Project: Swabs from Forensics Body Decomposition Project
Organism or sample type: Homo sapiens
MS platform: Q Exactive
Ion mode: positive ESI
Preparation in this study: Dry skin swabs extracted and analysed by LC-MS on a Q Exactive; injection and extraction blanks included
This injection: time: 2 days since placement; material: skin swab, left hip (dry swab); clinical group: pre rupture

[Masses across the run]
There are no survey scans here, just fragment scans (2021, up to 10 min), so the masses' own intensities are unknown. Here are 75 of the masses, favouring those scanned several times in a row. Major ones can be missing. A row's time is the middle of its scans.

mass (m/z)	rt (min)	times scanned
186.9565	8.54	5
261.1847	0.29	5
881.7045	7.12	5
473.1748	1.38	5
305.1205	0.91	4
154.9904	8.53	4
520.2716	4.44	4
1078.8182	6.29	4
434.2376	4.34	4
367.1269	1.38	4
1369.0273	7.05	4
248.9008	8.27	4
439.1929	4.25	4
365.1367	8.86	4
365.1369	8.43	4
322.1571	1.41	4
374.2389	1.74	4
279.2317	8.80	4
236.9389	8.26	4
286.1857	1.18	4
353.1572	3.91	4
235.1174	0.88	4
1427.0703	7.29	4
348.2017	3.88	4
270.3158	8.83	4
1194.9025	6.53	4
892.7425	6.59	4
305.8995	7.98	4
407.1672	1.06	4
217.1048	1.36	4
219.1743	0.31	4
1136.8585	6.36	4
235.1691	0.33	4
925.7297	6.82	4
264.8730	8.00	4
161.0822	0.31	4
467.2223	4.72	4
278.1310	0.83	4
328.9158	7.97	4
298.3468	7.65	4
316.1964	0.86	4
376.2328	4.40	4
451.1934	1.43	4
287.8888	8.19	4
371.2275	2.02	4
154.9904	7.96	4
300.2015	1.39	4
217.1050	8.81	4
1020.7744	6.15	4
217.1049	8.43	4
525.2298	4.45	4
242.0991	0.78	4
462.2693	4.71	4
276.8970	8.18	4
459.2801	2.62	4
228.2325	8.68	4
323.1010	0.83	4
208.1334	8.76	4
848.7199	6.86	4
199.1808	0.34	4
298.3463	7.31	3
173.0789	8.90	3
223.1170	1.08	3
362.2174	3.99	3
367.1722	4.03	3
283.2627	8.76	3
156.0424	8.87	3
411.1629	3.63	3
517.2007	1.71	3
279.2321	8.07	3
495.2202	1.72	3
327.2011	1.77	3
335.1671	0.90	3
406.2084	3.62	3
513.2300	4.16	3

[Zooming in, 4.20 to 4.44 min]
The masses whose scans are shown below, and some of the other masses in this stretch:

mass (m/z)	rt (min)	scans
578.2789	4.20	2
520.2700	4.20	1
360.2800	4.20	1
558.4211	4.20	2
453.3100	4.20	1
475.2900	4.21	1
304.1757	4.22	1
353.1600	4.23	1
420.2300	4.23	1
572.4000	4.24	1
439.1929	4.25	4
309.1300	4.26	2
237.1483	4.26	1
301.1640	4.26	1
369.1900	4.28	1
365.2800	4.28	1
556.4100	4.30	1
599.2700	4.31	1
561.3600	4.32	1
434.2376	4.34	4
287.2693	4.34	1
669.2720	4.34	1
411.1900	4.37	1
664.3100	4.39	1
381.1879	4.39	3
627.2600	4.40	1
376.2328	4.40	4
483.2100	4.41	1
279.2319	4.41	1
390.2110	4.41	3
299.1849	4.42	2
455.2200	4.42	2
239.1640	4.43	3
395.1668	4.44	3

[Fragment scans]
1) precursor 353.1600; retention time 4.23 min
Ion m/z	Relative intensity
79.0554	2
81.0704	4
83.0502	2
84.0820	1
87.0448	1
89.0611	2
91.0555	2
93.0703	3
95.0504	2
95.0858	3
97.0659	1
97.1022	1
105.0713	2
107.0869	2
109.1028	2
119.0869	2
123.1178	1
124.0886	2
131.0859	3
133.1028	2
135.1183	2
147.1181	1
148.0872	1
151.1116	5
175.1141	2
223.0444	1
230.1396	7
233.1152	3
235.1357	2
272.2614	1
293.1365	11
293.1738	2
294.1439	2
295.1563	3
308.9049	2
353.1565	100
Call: Fragments with one fitting formula: 147.1181 C11H15+, 131.0859 C10H11+, 123.1178 C9H15+, 119.0869 C9H11+, 97.1022 C7H13+, 97.0659 C6H9O+, 95.0858 C7H11+, 95.0504 C6H7O+, 93.0703 C7H9+, 91.0555 C7H7+, 87.0448 C4H7O2+, 84.0820 C5H10N+, 83.0502 C5H7O+, 81.0704 C6H9+, 79.0554 C6H7+. Often a marker: 91.0555 (benzyl or tropylium); isomers are possible. No formula scored well. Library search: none.

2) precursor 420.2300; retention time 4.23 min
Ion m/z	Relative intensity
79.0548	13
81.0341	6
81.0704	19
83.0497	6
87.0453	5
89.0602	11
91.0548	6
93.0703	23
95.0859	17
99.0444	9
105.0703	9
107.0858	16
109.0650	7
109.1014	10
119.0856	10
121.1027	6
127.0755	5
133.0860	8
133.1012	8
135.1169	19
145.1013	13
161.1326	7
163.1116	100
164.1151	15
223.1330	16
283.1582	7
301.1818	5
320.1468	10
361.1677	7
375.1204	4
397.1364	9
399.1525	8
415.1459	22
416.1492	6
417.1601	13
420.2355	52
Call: Fragments with one fitting formula: 161.1326 C12H17+, 145.1013 C11H13+, 135.1169 C10H15+, 119.0856 C9H11+, 109.1014 C8H13+, 107.0858 C8H11+, 105.0703 C8H9+, 95.0859 C7H11+, 93.0703 C7H9+, 91.0548 C7H7+, 89.0602 C4H9O2+, 87.0453 C4H7O2+, 81.0704 C6H9+, 81.0341 C5H5O+, 79.0548 C6H7+. No formula scored well. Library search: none.

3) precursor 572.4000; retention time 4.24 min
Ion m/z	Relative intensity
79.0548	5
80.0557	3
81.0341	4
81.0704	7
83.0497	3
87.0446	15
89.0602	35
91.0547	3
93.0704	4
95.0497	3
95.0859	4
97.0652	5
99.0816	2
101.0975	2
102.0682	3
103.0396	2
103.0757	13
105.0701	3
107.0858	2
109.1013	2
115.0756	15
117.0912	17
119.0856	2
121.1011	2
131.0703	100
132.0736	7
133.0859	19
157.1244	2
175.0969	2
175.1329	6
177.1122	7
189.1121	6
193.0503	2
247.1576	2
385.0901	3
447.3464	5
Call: Likely formula C27H54O11 ([M+NH4]+, ion C27H58NO11+). Estimated probability 0.92. Likely class: Organooxygen compounds.
Peak assignments: 79.0548 = C6H7+ | 81.0704 = C6H9+ | 87.0446 = C4H7O2+ | 89.0602 = C4H9O2+ | 97.0652 = C6H9O+ | 103.0757 = C5H11O2+ | 115.0756 = C6H11O2+ | 117.0912 = C6H13O2+ | 131.0703 = C6H11O3+ | 175.1329 = C9H19O3+ | 189.1121 = C9H17O4+

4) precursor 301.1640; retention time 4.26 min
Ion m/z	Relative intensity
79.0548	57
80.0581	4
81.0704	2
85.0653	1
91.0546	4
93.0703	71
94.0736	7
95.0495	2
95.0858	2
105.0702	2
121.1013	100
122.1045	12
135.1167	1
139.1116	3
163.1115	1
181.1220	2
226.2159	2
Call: Likely formula C15H24O6 ([M+H]+, ion C15H25O6+). Estimated probability 0.90.
Peak assignments: 79.0548 = C6H7+ | 93.0703 = C7H9+ | 121.1013 = C9H13+

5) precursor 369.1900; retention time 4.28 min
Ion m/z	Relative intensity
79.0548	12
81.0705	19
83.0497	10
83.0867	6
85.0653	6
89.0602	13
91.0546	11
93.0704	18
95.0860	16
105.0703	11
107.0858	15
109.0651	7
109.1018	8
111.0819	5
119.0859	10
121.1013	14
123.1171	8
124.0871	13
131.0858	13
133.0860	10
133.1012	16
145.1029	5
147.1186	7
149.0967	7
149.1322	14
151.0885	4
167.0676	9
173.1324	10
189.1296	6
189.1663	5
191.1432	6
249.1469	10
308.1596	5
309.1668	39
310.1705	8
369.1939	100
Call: Fragments with one fitting formula: 173.1324 C13H17+, 149.1322 C11H17+, 131.0858 C10H11+, 123.1171 C9H15+, 121.1013 C9H13+, 119.0859 C9H11+, 109.1018 C8H13+, 107.0858 C8H11+, 105.0703 C8H9+, 95.0860 C7H11+, 93.0704 C7H9+, 91.0546 C7H7+, 89.0602 C4H9O2+, 83.0867 C6H11+, 81.0705 C6H9+, 79.0548 C6H7+. Often a marker: 91.0546 (benzyl or tropylium), 89.0602 (polyethylene glycol unit); isomers are possible. No formula scored well. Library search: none.

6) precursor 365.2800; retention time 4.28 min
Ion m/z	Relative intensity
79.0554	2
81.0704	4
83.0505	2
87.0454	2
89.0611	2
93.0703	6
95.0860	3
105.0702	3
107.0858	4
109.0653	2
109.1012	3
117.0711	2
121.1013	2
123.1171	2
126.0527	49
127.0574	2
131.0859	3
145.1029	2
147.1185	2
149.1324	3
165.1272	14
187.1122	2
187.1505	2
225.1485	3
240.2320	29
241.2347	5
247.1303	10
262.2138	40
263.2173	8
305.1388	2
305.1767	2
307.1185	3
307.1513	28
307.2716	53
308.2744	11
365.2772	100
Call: [M+Na]+ of C19H38N2O3; probably Lauramidopropyl betaine, CCCCCCCCCCCC(=O)NCCC[N+](C)(C)CC(=O)[O-] or a near isomer. Estimated probability 0.87. Likely class: Carboxylic acids and derivatives.
Peak assignments: 81.0704 = C6H9+ | 93.0703 = C7H9+ | 95.0860 = C7H11+ | 105.0702 = C8H9+ | 107.0858 = C8H11+ | 109.0653 = C7H9O+ | 109.1012 = C8H13+ | 121.1013 = C9H13+ | 123.1171 = C9H15+ | 126.0527 = C4H9NNaO2+ | 131.0859 = C10H11+ | 149.1324 = C11H17+ | 165.1272 = C11H17O+ | 187.1122 = C13H15O+ | 225.1485 = C13H21O3+ | 240.2320 = C15H30NO+ | 262.2138 = C15H29NNaO+ | 307.2716 = C17H36N2NaO+ (loss of C2H2O2) | 365.2772 = C19H38N2NaO3+ (precursor)

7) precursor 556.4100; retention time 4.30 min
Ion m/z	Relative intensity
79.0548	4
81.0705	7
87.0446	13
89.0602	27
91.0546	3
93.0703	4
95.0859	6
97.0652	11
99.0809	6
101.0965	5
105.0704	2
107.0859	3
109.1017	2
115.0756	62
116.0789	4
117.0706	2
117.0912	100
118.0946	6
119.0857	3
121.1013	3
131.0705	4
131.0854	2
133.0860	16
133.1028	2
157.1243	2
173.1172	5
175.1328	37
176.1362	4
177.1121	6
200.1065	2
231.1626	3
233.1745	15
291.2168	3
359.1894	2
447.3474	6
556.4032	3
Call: Likely formula C27H54O10 ([M+NH4]+, ion C27H58NO10+). Estimated probability 0.92.
Peak assignments: 81.0705 = C6H9+ | 87.0446 = C4H7O2+ | 89.0602 = C4H9O2+ | 95.0859 = C7H11+ | 97.0652 = C6H9O+ | 99.0809 = C6H11O+ | 101.0965 = C6H13O+ | 115.0756 = C6H11O2+ | 117.0912 = C6H13O2+ | 173.1172 = C9H17O3+ | 175.1328 = C9H19O3+ | 233.1745 = C12H25O4+ | 556.4032 = C27H58NO10+ (precursor)

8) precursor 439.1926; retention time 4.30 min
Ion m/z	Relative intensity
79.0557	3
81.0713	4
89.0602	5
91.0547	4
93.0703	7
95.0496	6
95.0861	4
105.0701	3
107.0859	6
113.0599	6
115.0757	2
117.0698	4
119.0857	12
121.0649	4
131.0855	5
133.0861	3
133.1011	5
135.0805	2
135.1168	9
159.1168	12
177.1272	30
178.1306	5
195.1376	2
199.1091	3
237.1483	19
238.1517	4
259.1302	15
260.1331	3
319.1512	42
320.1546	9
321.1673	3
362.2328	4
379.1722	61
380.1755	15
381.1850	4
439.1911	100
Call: Precursor loses C2H4O2 to 379.1722, C6H12O6 to 259.1302. Fragments with one fitting formula: 159.1168 C12H15+, 135.1168 C10H15+, 131.0855 C10H11+, 119.0857 C9H11+, 117.0698 C9H9+, 107.0859 C8H11+, 105.0701 C8H9+, 95.0861 C7H11+, 93.0703 C7H9+, 91.0547 C7H7+, 89.0602 C4H9O2+. Candidate ion formulas, none certain: C17H31N2O11+ 0.43. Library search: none.

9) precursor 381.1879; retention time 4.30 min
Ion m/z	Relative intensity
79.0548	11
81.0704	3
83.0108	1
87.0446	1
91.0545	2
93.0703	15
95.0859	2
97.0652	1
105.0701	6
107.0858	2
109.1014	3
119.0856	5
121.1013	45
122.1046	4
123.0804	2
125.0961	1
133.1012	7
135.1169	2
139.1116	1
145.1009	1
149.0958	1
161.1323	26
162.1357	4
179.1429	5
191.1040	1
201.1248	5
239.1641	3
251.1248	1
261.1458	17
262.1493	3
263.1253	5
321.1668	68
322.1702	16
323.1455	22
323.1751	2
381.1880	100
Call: Likely formula C18H30O7 ([M+Na]+, ion C18H30NaO7+). Estimated probability 0.98.
Peak assignments: 79.0548 = C6H7+ | 81.0704 = C6H9+ | 93.0703 = C7H9+ | 105.0701 = C8H9+ | 109.1014 = C8H13+ | 119.0856 = C9H11+ | 121.1013 = C9H13+ | 161.1323 = C12H17+ | 179.1429 = C12H19O+ | 201.1248 = C12H18NaO+ | 239.1641 = C14H23O3+ | 261.1458 = C14H22NaO3+ | 263.1253 = C13H20NaO4+ | 321.1668 = C16H26NaO5+ (loss of C2H4O2) | 323.1455 = C15H24NaO6+ (loss of C3H6O) | 381.1880 = C18H30NaO7+ (precursor)

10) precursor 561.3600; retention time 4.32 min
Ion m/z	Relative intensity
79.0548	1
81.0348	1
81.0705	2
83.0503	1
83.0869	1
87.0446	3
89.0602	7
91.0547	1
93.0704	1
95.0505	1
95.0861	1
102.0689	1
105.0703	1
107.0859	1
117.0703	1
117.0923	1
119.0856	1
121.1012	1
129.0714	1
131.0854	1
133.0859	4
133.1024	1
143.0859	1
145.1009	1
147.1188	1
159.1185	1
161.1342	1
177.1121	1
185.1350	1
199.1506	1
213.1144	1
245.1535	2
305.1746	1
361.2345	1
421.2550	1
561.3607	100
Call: Likely formula C27H54O10 ([M+Na]+, ion C27H54NaO10+). This ion alone may not settle the call. Estimated probability 0.90.
Peak assignments: 79.0548 = C6H7+ | 81.0348 = C5H5O+ | 81.0705 = C6H9+ | 83.0503 = C5H7O+ | 87.0446 = C4H7O2+ | 89.0602 = C4H9O2+ | 91.0547 = C7H7+ | 93.0704 = C7H9+ | 95.0505 = C6H7O+ | 95.0861 = C7H11+ | 105.0703 = C8H9+ | 107.0859 = C8H11+ | 117.0703 = C9H9+ | 117.0923 = C6H13O2+ | 119.0856 = C9H11+ | 121.1012 = C9H13+ | 131.0854 = C10H11+ | 143.0859 = C11H11+ | 145.1009 = C11H13+ | 245.1535 = C16H21O2+ | 561.3607 = C27H54NaO10+ (precursor)

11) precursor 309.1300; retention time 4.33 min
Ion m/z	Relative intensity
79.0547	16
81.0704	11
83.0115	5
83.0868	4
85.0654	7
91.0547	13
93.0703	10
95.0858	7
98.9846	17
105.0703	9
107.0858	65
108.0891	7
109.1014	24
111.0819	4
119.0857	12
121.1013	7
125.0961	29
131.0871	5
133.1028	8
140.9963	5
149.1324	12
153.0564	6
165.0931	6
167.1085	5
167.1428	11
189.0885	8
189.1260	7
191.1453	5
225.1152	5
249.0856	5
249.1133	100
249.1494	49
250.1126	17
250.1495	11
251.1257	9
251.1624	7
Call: Fragments with one fitting formula: 149.1324 C11H17+, 121.1013 C9H13+, 119.0857 C9H11+, 109.1014 C8H13+, 107.0858 C8H11+, 105.0703 C8H9+, 95.0858 C7H11+, 93.0703 C7H9+, 91.0547 C7H7+, 85.0654 C5H9O+, 81.0704 C6H9+, 79.0547 C6H7+. No formula scored well. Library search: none.

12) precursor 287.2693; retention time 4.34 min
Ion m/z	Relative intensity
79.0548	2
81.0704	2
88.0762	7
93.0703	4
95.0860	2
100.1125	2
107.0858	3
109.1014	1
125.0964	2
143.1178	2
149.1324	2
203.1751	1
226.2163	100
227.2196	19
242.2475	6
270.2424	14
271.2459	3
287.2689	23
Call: Likely formula C16H34N2O2 ([M+H]+, ion C16H35N2O2+). Estimated probability 0.97.
Peak assignments: 88.0762 = C4H10NO+ | 226.2163 = C14H28NO+ (loss of C2H7NO) | 242.2475 = C15H32NO+ (loss of CH3NO) | 270.2424 = C16H32NO2+ (loss of NH3) | 287.2689 = C16H35N2O2+ (precursor)
Possible structures for C16H34N2O2 [M+H]+ (probability): N-[2-(2-hydroxyethylamino)ethyl]dodecanamide, CCCCCCCCCCCC(=O)NCCNCCO 0.47 | N-(2-aminoethyl)-N-(2-hydroxyethyl)dodecanamide, CCCCCCCCCCCC(=O)N(CCN)CCO 0.05 | something else 0.48

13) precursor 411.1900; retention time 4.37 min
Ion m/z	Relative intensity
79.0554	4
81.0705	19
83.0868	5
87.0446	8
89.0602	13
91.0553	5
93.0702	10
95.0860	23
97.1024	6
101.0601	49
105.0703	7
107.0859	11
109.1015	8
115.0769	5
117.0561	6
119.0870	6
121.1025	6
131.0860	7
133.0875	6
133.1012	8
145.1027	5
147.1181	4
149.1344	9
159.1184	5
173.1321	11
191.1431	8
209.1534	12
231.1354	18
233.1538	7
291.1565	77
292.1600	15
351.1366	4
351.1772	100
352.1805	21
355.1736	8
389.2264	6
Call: Fragments with one fitting formula: 131.0860 C10H11+, 121.1025 C9H13+, 109.1015 C8H13+, 107.0859 C8H11+, 105.0703 C8H9+, 97.1024 C7H13+, 95.0860 C7H11+, 93.0702 C7H9+, 89.0602 C4H9O2+, 87.0446 C4H7O2+, 81.0705 C6H9+. No formula scored well. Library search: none.

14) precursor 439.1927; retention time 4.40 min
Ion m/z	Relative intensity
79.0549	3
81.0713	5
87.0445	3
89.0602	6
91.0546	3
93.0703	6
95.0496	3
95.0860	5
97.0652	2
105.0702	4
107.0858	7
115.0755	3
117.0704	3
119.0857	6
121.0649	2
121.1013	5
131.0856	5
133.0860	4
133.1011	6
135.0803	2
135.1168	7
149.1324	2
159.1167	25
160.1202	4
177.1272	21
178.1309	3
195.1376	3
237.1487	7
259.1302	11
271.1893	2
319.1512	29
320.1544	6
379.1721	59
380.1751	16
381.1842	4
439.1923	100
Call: Likely formula C20H32O9 ([M+Na]+, ion C20H32NaO9+). Estimated probability 0.96. Likely class: Carboxylic acids and derivatives.
Peak assignments: 79.0549 = C6H7+ | 87.0445 = C4H7O2+ | 89.0602 = C4H9O2+ | 91.0546 = C7H7+ | 93.0703 = C7H9+ | 95.0496 = C6H7O+ | 95.0860 = C7H11+ | 105.0702 = C8H9+ | 107.0858 = C8H11+ | 115.0755 = C6H11O2+ | 117.0704 = C9H9+ | 119.0857 = C9H11+ | 121.1013 = C9H13+ | 131.0856 = C10H11+ | 135.1168 = C10H15+ | 159.1167 = C12H15+ | 177.1272 = C12H17O+ | 195.1376 = C12H19O2+ | 237.1487 = C14H21O3+ | 259.1302 = C14H20NaO3+ | 319.1512 = C16H24NaO5+ | 379.1721 = C18H28NaO7+ (loss of C2H4O2) | 439.1923 = C20H32NaO9+ (precursor)

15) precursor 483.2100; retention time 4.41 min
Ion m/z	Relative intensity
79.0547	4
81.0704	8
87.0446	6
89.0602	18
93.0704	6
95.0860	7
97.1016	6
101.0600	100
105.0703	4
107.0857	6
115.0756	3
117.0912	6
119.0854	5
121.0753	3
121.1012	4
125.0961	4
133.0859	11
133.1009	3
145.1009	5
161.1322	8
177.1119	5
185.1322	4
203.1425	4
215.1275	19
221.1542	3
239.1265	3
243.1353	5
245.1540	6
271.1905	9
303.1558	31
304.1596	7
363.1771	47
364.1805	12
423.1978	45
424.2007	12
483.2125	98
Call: Fragments with one fitting formula: 161.1322 C12H17+, 107.0857 C8H11+, 97.1016 C7H13+, 95.0860 C7H11+, 93.0704 C7H9+, 89.0602 C4H9O2+, 87.0446 C4H7O2+, 81.0704 C6H9+. Often a marker: 89.0602 (polyethylene glycol unit); isomers are possible. No formula scored well. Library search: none.

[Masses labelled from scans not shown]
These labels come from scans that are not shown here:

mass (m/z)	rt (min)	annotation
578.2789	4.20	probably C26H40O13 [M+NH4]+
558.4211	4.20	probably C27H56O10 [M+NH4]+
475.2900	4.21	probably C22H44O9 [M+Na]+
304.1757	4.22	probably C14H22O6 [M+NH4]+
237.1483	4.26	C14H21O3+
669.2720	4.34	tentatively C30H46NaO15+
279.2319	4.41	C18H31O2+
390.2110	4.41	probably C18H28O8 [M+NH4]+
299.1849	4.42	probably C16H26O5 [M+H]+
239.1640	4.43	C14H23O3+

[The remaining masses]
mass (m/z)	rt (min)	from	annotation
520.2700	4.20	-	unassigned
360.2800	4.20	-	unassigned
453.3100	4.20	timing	probably [M+H]+ of the molecule that gives 475.2900 (C22H44O9)
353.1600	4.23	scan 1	unassigned
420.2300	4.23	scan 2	unassigned
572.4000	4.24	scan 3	probably C27H54O11 [M+NH4]+
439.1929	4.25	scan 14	probably C20H32O9 [M+Na]+
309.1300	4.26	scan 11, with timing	probably [M+Na]+ of the molecule that gives 304.1757 (C14H22O6)
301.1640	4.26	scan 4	probably C15H24O6 [M+H]+
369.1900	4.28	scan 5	unassigned
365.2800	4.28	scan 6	likely Lauramidopropyl betaine or an isomer, C19H38N2O3 [M+Na]+, usually a lab contaminant
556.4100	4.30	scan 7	probably C27H54O10 [M+NH4]+
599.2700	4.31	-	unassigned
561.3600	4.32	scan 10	probably C27H54O10 [M+Na]+
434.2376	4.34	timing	probably [M+NH4]+ of the molecule that gives 439.1929 (C20H32O9)
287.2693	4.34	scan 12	probably C16H34N2O2 [M+H]+
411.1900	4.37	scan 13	unassigned
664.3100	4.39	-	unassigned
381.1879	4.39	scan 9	probably C18H30O7 [M+Na]+
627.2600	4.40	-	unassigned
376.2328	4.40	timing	probably [M+NH4]+ of the molecule that gives 381.1879 (C18H30O7)
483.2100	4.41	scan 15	unassigned
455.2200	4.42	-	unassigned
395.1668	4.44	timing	probably [M+Na]+ of the molecule that gives 390.2110 (C18H28O8)

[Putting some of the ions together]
- At 4.21 min, 2 masses probably come from one molecule, C22H44O9: 475.2900 [M+Na]+ and 453.3100 [M+H]+.
- At 4.22 min, 2 masses probably come from one molecule, C14H22O6: 304.1757 [M+NH4]+ and 309.1300 [M+Na]+.
- At 4.25 min, 2 masses probably come from one molecule, C20H32O9: 439.1929 [M+Na]+ and 434.2376 [M+NH4]+.
- At 4.39 min, 2 masses probably come from one molecule, C18H30O7: 381.1879 [M+Na]+ and 376.2328 [M+NH4]+.
- At 4.41 min, 2 masses probably come from one molecule, C18H28O8: 390.2110 [M+NH4]+ and 395.1668 [M+Na]+.